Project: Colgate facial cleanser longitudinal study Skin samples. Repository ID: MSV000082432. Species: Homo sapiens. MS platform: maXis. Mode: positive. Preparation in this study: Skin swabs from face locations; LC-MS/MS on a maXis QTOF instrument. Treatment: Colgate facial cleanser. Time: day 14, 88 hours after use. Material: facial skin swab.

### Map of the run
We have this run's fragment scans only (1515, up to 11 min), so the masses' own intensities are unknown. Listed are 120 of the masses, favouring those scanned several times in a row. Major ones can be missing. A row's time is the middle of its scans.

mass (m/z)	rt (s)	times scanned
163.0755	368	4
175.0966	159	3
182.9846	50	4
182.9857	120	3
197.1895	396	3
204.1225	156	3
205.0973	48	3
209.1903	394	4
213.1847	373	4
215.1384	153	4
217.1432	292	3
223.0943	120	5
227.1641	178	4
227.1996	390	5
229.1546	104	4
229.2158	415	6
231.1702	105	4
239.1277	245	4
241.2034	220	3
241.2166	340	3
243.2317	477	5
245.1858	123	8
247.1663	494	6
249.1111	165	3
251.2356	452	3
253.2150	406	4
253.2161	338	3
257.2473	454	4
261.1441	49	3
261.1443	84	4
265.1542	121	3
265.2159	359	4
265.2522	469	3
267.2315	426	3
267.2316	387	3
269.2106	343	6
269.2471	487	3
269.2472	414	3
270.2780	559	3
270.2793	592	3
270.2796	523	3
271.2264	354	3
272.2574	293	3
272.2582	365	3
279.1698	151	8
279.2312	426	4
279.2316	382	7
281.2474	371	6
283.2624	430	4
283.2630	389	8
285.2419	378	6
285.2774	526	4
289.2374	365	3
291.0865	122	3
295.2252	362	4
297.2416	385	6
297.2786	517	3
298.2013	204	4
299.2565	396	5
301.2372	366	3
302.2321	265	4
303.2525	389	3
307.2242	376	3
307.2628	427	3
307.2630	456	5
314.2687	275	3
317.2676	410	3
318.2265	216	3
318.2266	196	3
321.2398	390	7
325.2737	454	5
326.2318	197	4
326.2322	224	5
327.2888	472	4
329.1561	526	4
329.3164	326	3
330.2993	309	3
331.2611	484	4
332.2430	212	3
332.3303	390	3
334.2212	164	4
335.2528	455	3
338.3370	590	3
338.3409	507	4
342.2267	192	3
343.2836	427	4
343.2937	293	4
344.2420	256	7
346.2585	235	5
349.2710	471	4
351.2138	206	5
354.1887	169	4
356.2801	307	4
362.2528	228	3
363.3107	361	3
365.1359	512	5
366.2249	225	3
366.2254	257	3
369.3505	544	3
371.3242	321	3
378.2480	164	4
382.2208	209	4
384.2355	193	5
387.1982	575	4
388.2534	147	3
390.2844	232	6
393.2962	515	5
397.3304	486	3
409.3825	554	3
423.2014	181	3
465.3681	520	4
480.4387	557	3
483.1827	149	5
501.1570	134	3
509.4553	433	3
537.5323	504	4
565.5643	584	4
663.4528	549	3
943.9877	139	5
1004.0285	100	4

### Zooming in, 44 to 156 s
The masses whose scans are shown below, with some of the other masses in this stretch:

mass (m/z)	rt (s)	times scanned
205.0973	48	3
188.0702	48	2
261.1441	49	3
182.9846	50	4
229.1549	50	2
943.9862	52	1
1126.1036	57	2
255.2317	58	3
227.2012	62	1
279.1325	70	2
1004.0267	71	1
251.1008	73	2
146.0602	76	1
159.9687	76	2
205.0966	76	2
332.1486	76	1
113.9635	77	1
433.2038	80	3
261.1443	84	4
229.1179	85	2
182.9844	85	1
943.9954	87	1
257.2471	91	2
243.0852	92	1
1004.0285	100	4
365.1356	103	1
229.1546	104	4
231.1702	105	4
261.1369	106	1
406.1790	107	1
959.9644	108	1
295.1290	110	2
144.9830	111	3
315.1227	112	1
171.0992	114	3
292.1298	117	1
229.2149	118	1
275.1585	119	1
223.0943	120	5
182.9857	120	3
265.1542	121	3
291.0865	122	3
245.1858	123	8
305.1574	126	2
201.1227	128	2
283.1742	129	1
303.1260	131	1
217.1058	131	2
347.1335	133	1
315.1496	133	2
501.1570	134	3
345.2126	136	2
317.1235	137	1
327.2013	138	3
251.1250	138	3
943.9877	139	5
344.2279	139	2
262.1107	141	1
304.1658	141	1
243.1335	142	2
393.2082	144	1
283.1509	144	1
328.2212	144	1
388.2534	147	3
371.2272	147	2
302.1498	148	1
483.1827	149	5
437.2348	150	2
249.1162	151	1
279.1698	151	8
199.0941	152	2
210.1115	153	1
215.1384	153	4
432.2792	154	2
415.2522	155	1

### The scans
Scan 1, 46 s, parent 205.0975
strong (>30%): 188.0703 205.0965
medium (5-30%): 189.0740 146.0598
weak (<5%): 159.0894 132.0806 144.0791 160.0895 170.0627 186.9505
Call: [M+H]+ of C11H12N2O2, probably Tryptophan, NC(Cc1c[nH]c2ccccc12)C(=O)O. Estimated probability 0.83. Class: Indoles and derivatives.
Structure candidates for C11H12N2O2 [M+H]+, most likely first: Tryptophan, NC(Cc1c[nH]c2ccccc12)C(=O)O, p=0.83 | none of these, p=0.17
Annotated peaks: 205.0965 = C11H13N2O2+ precursor | 188.0703 = C11H10NO2+ loss of NH3 | 146.0598 = C9H8NO+ loss of C2H5NO

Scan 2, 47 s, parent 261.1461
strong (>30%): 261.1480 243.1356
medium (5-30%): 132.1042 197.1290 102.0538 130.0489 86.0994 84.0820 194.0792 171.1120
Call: Precursor loses H2O to 243.1356, CH2O2 + H2O to 197.1290, C5H7NO3 to 132.1042. Formula candidates: C11H21N2O5+, score 0.61. Top candidate: [M+H]+ of C11H20N2O5. Under C11H21N2O5+: fragments: 243.1356 C11H19N2O4+, 197.1290 C10H17N2O2+, 194.0792 C10H12NO3+, 171.1120 C8H15N2O2+, 130.0489 C5H8NO3+, 102.0538 C4H8NO2+, 84.0820 C5H10N+. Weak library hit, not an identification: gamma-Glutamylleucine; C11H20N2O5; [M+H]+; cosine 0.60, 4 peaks.

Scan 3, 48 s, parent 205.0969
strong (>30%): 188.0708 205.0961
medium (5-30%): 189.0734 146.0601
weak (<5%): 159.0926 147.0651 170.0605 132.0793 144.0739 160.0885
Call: [M+H]+ of C11H12N2O2, probably Tryptophan, NC(Cc1c[nH]c2ccccc12)C(=O)O. Estimated probability 0.78. Class: Indoles and derivatives.
Structure candidates for C11H12N2O2 [M+H]+, most likely first: Tryptophan, NC(Cc1c[nH]c2ccccc12)C(=O)O, p=0.78 | none of these, p=0.22
Annotated peaks: 205.0961 = C11H13N2O2+ precursor | 188.0708 = C11H10NO2+ loss of NH3 | 146.0601 = C9H8NO+ loss of C2H5NO

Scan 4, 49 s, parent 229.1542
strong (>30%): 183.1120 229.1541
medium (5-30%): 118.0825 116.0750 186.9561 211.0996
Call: Tentative composition C11H21N2O3+. Estimated probability 0.57. Class: Carboxylic acids and derivatives.
Annotated peaks: 229.1541 = C11H21N2O3+ precursor | 183.1120 = C9H15N2O2+ loss of C2H6O

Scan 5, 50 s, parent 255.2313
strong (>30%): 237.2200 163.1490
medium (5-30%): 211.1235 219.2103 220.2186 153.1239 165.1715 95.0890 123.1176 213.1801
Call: C16H31O2+; most likely C16H30O2 as [M+H]+. No structure assigned.

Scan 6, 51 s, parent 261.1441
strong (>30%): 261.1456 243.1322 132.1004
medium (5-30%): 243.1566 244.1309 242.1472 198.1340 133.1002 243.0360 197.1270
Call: C11H21N2O5+; most likely C11H20N2O5 as [M+H]+. No structure assigned. Estimated probability 0.75.
Structure candidates for C11H20N2O5 [M+H]+, most likely first: gamma-Glutamylleucine, CC(C)CC(NC(=O)CCC(N)C(=O)O)C(=O)O, p=0.12 | none of these, p=0.88
Annotated peaks: 261.1456 = C11H21N2O5+ precursor | 243.1322 = C11H19N2O4+ loss of H2O | 197.1270 = C10H17N2O2+ loss of CH2O2 + H2O | 133.1002 = C10H13+ | 132.1004 = C6H14NO2+

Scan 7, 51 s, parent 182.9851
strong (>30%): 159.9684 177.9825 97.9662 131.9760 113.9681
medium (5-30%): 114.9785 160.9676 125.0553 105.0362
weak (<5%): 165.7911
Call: Likely inorganic or metal-containing ion. Estimated probability 0.80.

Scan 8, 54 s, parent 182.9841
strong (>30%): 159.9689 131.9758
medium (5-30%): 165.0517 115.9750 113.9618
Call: Likely inorganic or metal-containing ion. Estimated probability 0.80.

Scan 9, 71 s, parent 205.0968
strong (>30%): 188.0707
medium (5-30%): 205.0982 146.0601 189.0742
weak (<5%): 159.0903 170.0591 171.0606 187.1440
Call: [M+H]+ of C11H12N2O2, probably Tryptophan, NC(Cc1c[nH]c2ccccc12)C(=O)O. Estimated probability 0.78.
Structure candidates for C11H12N2O2 [M+H]+, most likely first: Tryptophan, NC(Cc1c[nH]c2ccccc12)C(=O)O, p=0.78 | none of these, p=0.22
Annotated peaks: 205.0982 = C11H13N2O2+ precursor | 188.0707 = C11H10NO2+ loss of NH3 | 159.0903 = C10H11N2+ tryptophan immonium | 146.0601 = C9H8NO+ loss of C2H5NO

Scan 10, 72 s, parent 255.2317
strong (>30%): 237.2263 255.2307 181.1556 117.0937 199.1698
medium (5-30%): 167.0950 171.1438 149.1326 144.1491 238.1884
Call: C16H31O2+; most likely C16H30O2 as [M+H]+. No structure assigned. Some main peaks are unassigned, so the spectrum may be mixed.

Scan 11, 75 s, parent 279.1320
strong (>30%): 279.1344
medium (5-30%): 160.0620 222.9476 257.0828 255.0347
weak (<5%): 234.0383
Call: Tentative composition C14H19N2O4+. This scan alone may not settle the call.

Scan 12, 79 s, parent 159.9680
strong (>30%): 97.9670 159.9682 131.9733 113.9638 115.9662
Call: Likely inorganic or metal-containing ion. This scan alone may not settle the call. Estimated probability 0.74.

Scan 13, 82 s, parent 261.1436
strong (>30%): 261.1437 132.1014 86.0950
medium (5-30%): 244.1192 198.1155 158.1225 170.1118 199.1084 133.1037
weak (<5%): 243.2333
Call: Tentatively 2-[[(4S)-4-amino-4-carboxybutanoyl]amino]hexanoic acid, CCCCC(NC(=O)CCC(N)C(=O)O)C(=O)O or a related isomer (C11H20N2O5, [M+H]+). Estimated probability 0.53.
Annotated peaks: 261.1437 = C11H21N2O5+ precursor | 244.1192 = C11H18NO5+ loss of NH3 | 199.1084 = C9H15N2O3+ loss of C2H6O2 | 132.1014 = C6H14NO2+ | 86.0950 = C5H12N+

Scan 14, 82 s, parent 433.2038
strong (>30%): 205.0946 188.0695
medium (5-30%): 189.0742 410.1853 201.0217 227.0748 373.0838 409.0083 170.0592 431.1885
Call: C21H29N4O6+; most likely C21H28N4O6 as [M+H]+. No structure assigned. This scan alone may not settle the call. Estimated probability 0.81.
Annotated peaks: 188.0695 = C11H10NO2+ | 170.0592 = C11H8NO+

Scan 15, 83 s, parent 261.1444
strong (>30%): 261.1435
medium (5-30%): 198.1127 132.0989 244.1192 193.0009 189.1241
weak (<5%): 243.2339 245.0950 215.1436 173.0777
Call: C11H21N2O5+; most likely C11H20N2O5 as [M+H]+. No structure assigned.

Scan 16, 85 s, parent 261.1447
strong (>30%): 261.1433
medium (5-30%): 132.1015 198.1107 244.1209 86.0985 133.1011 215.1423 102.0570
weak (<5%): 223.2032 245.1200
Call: C11H21N2O5+; most likely C11H20N2O5 as [M+H]+. No structure assigned. Estimated probability 0.98. Class: Carboxylic acids and derivatives.
Structure candidates for C11H20N2O5 [M+H]+, most likely first: gamma-Glu-Ile, CCC(C)C(NC(=O)CCC(N)C(=O)O)C(=O)O, p=0.35 | 2-[[(4S)-4-amino-4-carboxybutanoyl]amino]hexanoic acid, CCCCC(NC(=O)CCC(N)C(=O)O)C(=O)O, p=0.20 | Glu-Leu, CC(C)CC(NC(=O)C(N)CCC(=O)O)C(=O)O, p=0.13 | gamma-Glutamylleucine, CC(C)CC(NC(=O)CCC(N)C(=O)O)C(=O)O, p=0.12 | none of these, p=0.20
Annotated peaks: 261.1433 = C11H21N2O5+ precursor | 198.1107 = C10H16NO3+ loss of CH5NO2 | 133.1011 = C10H13+ | 132.1015 = C6H14NO2+

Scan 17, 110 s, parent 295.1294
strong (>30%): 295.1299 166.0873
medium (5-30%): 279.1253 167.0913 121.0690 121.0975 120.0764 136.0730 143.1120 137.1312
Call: C14H19N2O5+; most likely C14H18N2O5 as [M+H]+. No structure assigned. Estimated probability 0.94.
Structure candidates for C14H18N2O5 [M+H]+, most likely first: Glutamylphenylalanine, NC(CCC(=O)NC(Cc1ccccc1)C(=O)O)C(=O)O, p=0.43 | 4-amino-4-[(1-carboxy-2-phenylethyl)carbamoyl]butanoic acid, NC(CCC(=O)O)C(=O)NC(Cc1ccccc1)C(=O)O, p=0.07 | none of these, p=0.50
Annotated peaks: 295.1299 = C14H19N2O5+ precursor | 166.0873 = C9H12NO2+ | 137.1312 = C10H17+ | 121.0975 = C4H13N2O2+

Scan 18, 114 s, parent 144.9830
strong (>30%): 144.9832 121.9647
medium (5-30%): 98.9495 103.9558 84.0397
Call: The ion is C5H2N2NaS+.

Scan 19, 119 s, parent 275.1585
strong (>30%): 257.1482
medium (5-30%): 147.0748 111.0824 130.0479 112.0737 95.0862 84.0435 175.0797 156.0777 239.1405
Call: Tentative composition C12H23N2O5+. This scan alone may not settle the call. Estimated probability 0.59.
Structure candidates for C12H22N2O5 [M+H]+, most likely first: N(2)-(3-hydroxy-3-methylhexanoyl)-glutamine, CCCC(C)(O)CC(=O)NC(CCC(N)=O)C(=O)O, p=0.32 | none of these, p=0.68
Annotated peaks: 257.1482 = C12H21N2O4+ loss of H2O | 239.1405 = C12H19N2O3+ loss of 2 H2O | 147.0748 = C5H11N2O3+ | 95.0862 = C7H11+ | 84.0435 = C4H6NO+

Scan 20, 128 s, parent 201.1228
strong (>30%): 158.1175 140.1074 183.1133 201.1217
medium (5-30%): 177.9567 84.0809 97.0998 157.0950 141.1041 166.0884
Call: C9H17N2O3+; most likely C9H16N2O3 as [M+H]+. No structure assigned. Estimated probability 0.87.
Annotated peaks: 201.1217 = C9H17N2O3+ precursor | 183.1133 = C9H15N2O2+ loss of H2O | 158.1175 = C8H16NO2+ loss of HNCO | 140.1074 = C8H14NO+ loss of CH3NO2 | 97.0998 = C7H13+ | 84.0809 = C5H10N+

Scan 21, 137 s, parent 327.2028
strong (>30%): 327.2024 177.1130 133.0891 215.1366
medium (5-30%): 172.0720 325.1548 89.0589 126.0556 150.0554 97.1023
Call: The ion is C14H31O8+. This scan alone may not settle the call.

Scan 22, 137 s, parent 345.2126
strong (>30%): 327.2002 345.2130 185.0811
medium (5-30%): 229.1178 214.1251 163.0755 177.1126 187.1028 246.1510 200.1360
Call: C15H29N4O5+; most likely C15H28N4O5 as [M+H]+. No structure assigned. This scan alone may not settle the call. Estimated probability 0.92.
Annotated peaks: 345.2130 = C15H29N4O5+ precursor | 327.2002 = C15H27N4O4+ loss of H2O | 229.1178 = C10H17N2O4+ | 163.0755 = C10H11O2+

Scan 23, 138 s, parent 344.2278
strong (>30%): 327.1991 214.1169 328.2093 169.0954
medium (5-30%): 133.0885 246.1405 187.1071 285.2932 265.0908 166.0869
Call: Tentative composition C14H34NO8+. This scan alone may not settle the call. Some main peaks are unassigned, so the spectrum may be mixed.

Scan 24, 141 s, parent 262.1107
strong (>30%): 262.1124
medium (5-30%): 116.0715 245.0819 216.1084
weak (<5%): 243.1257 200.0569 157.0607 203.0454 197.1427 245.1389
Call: Low-mass fragments fit 116.0715 C5H10NO2+. No confident formula. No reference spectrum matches.

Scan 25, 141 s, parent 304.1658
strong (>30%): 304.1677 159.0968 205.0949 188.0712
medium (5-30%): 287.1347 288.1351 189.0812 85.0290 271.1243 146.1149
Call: Tentative composition C16H22N3O3+. Some main peaks are unassigned, so the spectrum may be mixed.

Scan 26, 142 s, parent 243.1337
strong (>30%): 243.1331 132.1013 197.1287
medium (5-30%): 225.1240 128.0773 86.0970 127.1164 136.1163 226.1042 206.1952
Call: Tentatively Pyroglutamylleucine, CC(C)CC(NC(=O)C1CCC(=O)N1)C(=O)O or a related isomer (C11H18N2O4, [M+H]+). Estimated probability 0.51.
Structure candidates for C11H18N2O4 [M+H]+, most likely first: Pyroglutamylleucine, CC(C)CC(NC(=O)C1CCC(=O)N1)C(=O)O, p=0.43 | PyroglutamylIsoleucine, CCC(C)C(NC(=O)C1CCC(=O)N1)C(=O)O, p=0.09 | none of these, p=0.48
Annotated peaks: 243.1331 = C11H19N2O4+ precursor | 225.1240 = C11H17N2O3+ loss of H2O | 197.1287 = C10H17N2O2+ loss of CH2O2 | 132.1013 = C6H14NO2+ | 86.0970 = C5H12N+

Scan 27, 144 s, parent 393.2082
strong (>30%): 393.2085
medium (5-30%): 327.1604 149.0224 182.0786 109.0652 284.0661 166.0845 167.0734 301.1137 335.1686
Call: Tentative composition C16H34NaO9+. Another ion of the same compound would help confirm this.

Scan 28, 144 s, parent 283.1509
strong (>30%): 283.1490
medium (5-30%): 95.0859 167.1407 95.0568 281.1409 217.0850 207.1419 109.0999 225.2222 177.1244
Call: Low-mass fragments fit 95.0859 C7H11+. No confident formula. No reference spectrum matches.

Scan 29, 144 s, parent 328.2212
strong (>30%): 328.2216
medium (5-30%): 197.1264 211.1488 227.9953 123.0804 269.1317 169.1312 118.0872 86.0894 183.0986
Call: Tentative composition C16H30N3O4+. The call may need more than this one scan. Some main peaks are unassigned, so the spectrum may be mixed.

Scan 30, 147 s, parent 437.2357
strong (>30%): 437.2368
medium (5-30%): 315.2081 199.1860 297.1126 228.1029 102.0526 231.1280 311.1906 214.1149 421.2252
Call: The ion is C18H38NaO10+. Another ion of the same compound would help confirm this.

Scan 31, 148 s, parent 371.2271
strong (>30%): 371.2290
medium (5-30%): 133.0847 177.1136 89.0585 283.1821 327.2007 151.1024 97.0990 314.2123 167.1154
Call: The ion is C16H35O9+.

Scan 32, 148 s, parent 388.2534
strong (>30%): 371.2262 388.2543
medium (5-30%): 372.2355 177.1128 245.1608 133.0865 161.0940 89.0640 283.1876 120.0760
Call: [M+NH4]+ of C16H34O9, probably Octaethylene glycol, OCCOCCOCCOCCOCCOCCOCCOCCO. Estimated probability 0.83. Class: Organooxygen compounds. This scan alone may not settle the call.
Structure candidates for C16H34O9 [M+NH4]+, most likely first: Octaethylene glycol, OCCOCCOCCOCCOCCOCCOCCOCCO, p=0.83 | none of these, p=0.17
Annotated peaks: 388.2543 = C16H38NO9+ precursor | 371.2262 = C16H35O9+ loss of NH3 | 177.1128 = C8H17O4+ (*CCOCCOCCOCCO) | 133.0865 = C6H13O3+ (*CCOCCOCCO)

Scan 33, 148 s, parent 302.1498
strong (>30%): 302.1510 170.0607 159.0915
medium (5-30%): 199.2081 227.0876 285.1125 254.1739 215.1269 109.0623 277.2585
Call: Tentative composition C16H20N3O3+. This scan alone may not settle the call.

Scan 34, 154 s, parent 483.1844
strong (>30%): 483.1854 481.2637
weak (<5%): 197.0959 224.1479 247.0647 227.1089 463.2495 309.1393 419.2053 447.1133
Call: Tentative composition C21H32NaO11+. Another ion of the same compound would help confirm this.

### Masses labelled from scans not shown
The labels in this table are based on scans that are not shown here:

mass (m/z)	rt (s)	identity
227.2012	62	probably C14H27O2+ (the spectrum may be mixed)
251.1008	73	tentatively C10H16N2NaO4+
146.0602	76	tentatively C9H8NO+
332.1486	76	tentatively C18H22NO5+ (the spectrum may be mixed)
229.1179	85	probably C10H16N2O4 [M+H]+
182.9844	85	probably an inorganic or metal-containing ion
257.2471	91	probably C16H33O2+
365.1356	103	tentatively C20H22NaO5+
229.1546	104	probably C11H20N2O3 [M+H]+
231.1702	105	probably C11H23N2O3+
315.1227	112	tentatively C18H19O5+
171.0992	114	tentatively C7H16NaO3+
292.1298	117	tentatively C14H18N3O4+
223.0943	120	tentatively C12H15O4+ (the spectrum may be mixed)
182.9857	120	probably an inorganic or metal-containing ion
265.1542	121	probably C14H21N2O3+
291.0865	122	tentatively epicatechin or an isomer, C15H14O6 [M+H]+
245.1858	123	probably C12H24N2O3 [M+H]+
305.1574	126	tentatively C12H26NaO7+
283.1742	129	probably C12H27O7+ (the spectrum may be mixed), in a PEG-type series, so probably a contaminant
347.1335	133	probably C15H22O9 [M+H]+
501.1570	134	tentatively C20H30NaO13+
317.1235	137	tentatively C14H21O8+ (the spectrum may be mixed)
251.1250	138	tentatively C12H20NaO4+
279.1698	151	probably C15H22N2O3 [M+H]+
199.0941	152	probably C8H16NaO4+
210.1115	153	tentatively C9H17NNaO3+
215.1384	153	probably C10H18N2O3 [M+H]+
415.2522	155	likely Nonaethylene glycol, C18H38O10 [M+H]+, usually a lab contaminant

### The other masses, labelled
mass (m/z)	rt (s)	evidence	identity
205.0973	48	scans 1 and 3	likely Tryptophan, C11H12N2O2 [M+H]+
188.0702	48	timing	probably [M+H-NH3]+ of the molecule that gives 205.0973 (likely Tryptophan)
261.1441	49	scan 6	probably C11H20N2O5 [M+H]+
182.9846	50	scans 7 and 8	probably an inorganic or metal-containing ion
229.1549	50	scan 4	tentatively C11H21N2O3+
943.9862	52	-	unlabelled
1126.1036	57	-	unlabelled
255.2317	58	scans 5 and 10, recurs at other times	probably C16H30O2 [M+H]+ (perhaps background, or a peak's tail)
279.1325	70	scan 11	tentatively C14H19N2O4+
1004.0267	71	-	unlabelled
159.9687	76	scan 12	probably an inorganic or metal-containing ion
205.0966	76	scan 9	likely Tryptophan, C11H12N2O2 [M+H]+
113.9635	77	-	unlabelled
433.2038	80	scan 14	probably C21H28N4O6 [M+H]+
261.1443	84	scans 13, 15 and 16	tentatively 2-[[(4S)-4-amino-4-carboxybutanoyl]amino]hexanoic acid or an isomer, C11H20N2O5 [M+H]+
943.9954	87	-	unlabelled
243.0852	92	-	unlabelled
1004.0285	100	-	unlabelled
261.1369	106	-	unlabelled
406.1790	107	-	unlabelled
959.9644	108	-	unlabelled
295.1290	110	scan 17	probably C14H18N2O5 [M+H]+
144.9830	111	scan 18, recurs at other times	probably C5H2N2NaS+ (perhaps background, or a peak's tail)
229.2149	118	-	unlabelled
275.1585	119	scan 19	tentatively C12H23N2O5+
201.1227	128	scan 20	probably C9H16N2O3 [M+H]+
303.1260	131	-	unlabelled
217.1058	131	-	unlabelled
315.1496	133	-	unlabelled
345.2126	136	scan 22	probably C15H28N4O5 [M+H]+
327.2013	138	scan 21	probably C14H31O8+, in a PEG-type series, so probably a contaminant
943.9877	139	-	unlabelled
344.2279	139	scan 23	tentatively C14H34NO8+ (the spectrum may be mixed)
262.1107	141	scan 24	unlabelled
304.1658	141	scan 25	tentatively C16H22N3O3+ (the spectrum may be mixed)
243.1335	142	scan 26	tentatively Pyroglutamylleucine or an isomer, C11H18N2O4 [M+H]+
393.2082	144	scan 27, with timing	probably [M+Na]+ of the molecule that gives 388.2534 (likely Octaethylene glycol), usually a lab contaminant
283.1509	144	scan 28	unlabelled
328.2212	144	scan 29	tentatively C16H30N3O4+ (the spectrum may be mixed)
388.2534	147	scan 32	likely Octaethylene glycol, C16H34O9 [M+NH4]+, usually a lab contaminant
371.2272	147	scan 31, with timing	probably [M+H]+ of the molecule that gives 388.2534 (likely Octaethylene glycol), usually a lab contaminant
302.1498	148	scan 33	tentatively C16H20N3O3+
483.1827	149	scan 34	tentatively C21H32NaO11+
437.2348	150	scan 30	probably C18H38NaO10+
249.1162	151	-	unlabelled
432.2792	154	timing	probably [M+NH4]+ of the molecule that gives 415.2522 (likely Nonaethylene glycol), usually a lab contaminant

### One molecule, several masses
- At 48 s, 2 masses probably come from one molecule, likely Tryptophan (C11H12N2O2): 205.0973 [M+H]+ and 188.0702 [M+H-NH3]+.
- At 147 s, 3 masses probably come from one molecule, likely Octaethylene glycol (C16H34O9), usually a lab contaminant: 388.2534 [M+NH4]+, 371.2272 [M+H]+ and 393.2082 [M+Na]+.
- At 155 s, 2 masses probably come from one molecule, likely Nonaethylene glycol (C18H38O10), usually a lab contaminant: 415.2522 [M+H]+ and 432.2792 [M+NH4]+.